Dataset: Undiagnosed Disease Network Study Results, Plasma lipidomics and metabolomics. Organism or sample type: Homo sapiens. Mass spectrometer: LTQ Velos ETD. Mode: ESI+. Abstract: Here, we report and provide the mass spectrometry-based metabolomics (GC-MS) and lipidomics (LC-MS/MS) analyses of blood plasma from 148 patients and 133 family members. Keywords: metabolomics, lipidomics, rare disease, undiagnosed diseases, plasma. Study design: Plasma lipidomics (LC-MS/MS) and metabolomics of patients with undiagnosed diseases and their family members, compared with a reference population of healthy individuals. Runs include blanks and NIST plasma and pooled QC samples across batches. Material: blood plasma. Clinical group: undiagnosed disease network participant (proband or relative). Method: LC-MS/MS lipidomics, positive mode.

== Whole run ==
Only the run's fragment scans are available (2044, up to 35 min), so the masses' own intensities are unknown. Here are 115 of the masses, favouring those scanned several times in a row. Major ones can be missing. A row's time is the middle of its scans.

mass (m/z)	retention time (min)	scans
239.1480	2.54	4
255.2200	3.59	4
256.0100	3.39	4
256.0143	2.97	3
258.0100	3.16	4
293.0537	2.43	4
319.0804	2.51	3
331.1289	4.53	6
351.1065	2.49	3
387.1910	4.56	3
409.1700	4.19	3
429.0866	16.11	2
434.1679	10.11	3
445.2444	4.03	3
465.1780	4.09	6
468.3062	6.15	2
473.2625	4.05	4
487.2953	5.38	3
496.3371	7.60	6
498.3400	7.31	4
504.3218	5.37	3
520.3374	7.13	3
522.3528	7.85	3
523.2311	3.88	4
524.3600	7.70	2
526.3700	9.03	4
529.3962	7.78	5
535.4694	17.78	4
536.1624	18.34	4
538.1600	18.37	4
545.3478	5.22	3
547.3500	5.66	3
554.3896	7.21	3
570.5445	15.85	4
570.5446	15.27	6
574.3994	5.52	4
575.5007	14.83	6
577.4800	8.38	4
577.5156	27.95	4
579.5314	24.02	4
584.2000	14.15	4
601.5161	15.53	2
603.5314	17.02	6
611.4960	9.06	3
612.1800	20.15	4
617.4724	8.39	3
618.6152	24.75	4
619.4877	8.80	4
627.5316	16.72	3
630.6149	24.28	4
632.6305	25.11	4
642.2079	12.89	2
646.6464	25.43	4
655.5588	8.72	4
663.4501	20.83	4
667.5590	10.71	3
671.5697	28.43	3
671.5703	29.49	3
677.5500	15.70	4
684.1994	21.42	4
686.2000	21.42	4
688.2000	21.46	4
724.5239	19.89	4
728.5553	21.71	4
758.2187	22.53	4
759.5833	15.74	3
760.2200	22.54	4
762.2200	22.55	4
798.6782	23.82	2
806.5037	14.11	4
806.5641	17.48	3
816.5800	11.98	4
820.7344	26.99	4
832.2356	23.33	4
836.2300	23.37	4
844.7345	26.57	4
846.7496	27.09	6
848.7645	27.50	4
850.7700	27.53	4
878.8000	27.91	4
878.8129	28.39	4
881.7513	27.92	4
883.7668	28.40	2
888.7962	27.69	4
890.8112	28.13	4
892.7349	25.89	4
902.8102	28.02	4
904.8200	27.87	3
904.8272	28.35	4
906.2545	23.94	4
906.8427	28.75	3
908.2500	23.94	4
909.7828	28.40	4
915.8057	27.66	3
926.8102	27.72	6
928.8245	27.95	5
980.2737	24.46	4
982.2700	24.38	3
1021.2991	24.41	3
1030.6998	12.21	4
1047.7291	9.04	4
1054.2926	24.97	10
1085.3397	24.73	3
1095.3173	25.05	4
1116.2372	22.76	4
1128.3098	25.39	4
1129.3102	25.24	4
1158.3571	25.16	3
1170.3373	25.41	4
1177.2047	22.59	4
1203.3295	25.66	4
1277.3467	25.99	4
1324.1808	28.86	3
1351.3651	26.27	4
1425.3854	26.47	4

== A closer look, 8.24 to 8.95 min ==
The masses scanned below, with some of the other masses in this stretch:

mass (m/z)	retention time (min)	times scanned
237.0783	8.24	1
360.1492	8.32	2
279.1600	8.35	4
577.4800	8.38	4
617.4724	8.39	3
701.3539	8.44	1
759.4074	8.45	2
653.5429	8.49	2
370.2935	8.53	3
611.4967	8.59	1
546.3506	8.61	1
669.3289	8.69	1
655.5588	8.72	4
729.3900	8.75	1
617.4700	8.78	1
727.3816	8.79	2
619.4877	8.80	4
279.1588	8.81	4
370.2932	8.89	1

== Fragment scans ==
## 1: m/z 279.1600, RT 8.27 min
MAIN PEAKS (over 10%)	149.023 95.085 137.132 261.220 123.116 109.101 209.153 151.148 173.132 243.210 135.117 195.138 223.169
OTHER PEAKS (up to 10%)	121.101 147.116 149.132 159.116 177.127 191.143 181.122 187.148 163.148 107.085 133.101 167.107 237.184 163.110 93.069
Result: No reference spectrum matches. Candidate ion formulas, none certain: C13H27O4S+, score 0.21. Low-mass fragments fit 151.148 C11H19+, 137.132 C10H17+, 123.116 C9H15+, 109.101 C8H13+, 95.085 C7H11+.

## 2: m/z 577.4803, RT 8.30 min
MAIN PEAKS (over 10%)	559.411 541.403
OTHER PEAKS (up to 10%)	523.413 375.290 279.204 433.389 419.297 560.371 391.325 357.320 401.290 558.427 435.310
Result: Ion formula C36H65O5+; adduct and structure open. A better scan would help confirm this. Some main peaks are unassigned, so the spectrum may be mixed.

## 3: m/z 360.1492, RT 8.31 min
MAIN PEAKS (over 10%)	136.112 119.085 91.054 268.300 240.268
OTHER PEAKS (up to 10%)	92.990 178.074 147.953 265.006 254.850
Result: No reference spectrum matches. No confident formula. Low-mass fragments fit 136.112 C9H14N+, 119.085 C9H11+, 91.054 C7H7+.

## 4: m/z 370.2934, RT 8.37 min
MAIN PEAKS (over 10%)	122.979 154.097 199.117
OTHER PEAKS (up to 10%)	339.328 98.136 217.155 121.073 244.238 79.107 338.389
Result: Tentative composition C21H40NO4+. A better scan would help confirm this.

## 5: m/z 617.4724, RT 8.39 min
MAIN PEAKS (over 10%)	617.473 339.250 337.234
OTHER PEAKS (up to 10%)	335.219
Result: Tentative composition C36H66NaO6+.

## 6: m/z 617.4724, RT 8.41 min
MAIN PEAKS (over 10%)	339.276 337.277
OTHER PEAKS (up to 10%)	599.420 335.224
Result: Tentative composition C36H66NaO6+. A better scan would help confirm this.

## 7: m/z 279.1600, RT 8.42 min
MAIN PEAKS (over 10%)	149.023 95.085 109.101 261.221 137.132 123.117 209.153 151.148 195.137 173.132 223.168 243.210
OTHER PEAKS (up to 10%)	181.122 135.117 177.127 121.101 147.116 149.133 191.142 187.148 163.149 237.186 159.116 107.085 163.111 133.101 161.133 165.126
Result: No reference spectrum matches. Candidate ion formulas, none certain: C13H27O4S+, score 0.21. Low-mass fragments fit 151.148 C11H19+, 137.132 C10H17+, 123.117 C9H15+, 109.101 C8H13+, 95.085 C7H11+.

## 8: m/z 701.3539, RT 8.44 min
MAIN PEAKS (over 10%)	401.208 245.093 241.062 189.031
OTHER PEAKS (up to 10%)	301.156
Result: Tentative composition C35H59O10P2+.

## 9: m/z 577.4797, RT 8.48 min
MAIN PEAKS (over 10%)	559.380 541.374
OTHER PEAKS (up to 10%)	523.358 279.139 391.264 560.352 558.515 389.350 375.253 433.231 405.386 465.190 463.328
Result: Tentative composition C36H65O5+. A better scan would help confirm this. Some main peaks are unassigned, so the spectrum may be mixed.

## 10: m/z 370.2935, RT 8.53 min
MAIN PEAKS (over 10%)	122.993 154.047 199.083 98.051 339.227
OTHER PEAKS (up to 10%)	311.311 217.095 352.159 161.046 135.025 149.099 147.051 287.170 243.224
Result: Tentative composition C21H40NO4+. A better scan would help confirm this. Some main peaks are unassigned, so the spectrum may be mixed.

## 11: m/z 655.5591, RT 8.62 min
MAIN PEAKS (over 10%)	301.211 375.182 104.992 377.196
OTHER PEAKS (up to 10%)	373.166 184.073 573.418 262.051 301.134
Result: Tentative composition C38H75N2O6+. A better scan would help confirm this.

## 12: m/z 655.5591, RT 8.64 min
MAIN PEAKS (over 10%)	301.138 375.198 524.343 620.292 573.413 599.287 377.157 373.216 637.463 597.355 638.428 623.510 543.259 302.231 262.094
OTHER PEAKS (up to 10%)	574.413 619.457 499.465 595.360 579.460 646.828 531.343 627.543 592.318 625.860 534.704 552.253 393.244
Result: Tentative composition C38H75N2O6+. A better scan would help confirm this.

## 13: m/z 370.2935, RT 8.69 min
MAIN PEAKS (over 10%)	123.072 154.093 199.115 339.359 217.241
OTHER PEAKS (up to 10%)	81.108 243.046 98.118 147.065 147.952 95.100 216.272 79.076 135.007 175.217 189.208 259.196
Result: Tentative composition C21H40NO4+. A better scan would help confirm this. Some main peaks are unassigned, so the spectrum may be mixed.

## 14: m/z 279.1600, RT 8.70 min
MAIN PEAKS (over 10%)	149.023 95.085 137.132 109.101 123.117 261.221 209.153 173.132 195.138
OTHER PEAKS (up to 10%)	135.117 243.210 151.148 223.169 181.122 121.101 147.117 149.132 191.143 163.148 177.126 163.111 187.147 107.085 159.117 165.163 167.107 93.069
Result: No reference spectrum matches. Candidate ion formulas, none certain: C13H27O4S+, score 0.27. Low-mass fragments fit 173.132 C13H17+, 137.132 C10H17+, 123.117 C9H15+, 109.101 C8H13+, 95.085 C7H11+.

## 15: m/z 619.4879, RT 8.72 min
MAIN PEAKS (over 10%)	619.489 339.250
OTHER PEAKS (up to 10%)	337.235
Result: Tentative composition C36H68NaO6+.

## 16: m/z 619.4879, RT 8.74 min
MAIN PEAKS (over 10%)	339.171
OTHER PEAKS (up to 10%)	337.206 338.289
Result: Tentative composition C36H68NaO6+. A better scan would help confirm this.

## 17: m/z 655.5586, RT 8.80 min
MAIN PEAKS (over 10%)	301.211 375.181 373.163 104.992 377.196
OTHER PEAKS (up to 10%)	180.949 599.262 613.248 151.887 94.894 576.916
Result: Tentative composition C38H75N2O6+. A better scan would help confirm this.

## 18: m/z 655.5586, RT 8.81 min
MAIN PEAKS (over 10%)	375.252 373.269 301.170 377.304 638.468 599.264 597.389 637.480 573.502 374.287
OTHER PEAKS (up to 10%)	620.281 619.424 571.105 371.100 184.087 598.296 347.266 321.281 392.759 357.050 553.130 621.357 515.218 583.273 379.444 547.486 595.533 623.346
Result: Tentative composition C38H75N2O6+. A better scan would help confirm this.

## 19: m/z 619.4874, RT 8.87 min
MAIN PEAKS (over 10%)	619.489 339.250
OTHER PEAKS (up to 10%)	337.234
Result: Tentative composition C36H68NaO6+.

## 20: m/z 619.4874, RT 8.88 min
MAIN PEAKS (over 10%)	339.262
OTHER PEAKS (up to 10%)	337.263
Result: Tentative composition C36H68NaO6+. A better scan would help confirm this. Some main peaks are unassigned, so the spectrum may be mixed.

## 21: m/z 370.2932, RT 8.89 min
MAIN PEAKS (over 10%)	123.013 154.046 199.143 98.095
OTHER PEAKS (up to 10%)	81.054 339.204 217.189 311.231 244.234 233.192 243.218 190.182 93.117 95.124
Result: Tentative composition C21H40NO4+. A better scan would help confirm this. Some main peaks are unassigned, so the spectrum may be mixed.

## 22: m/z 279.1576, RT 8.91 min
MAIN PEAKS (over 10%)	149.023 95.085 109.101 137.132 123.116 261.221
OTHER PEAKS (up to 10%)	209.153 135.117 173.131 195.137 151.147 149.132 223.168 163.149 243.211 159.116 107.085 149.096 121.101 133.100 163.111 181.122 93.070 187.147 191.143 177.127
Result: C16H23O4+; most likely C16H22O4 as [M+H]+. No structure assigned.

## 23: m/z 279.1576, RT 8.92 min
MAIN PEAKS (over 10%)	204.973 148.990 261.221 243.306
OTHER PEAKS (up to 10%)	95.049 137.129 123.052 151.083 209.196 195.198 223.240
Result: Ion formula C16H23O4+; adduct and structure open. A better scan would help confirm this. Some main peaks are unassigned, so the spectrum may be mixed.

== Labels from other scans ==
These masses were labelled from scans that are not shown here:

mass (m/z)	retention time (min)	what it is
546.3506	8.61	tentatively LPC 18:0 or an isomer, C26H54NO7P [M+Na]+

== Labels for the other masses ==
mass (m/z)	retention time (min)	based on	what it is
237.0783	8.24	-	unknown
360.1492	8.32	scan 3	unknown
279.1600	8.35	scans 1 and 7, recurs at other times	unknown (perhaps background, or a peak's tail)
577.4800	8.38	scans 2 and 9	probably C36H65O5+ (the spectrum may be mixed)
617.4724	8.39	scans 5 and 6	tentatively C36H66NaO6+
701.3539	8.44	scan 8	tentatively C35H59O10P2+
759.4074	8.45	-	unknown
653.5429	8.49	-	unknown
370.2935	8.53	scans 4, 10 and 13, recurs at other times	tentatively C21H40NO4+ (perhaps background, or a peak's tail)
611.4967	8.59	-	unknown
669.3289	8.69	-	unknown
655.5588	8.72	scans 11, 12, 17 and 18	tentatively C38H75N2O6+
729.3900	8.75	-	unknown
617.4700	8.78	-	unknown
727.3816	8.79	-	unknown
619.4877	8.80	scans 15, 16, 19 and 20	tentatively C36H68NaO6+
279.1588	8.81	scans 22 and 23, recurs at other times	probably C16H22O4 [M+H]+ (perhaps background, or a peak's tail)
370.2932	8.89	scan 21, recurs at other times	tentatively C21H40NO4+ (the spectrum may be mixed) (perhaps background, or a peak's tail)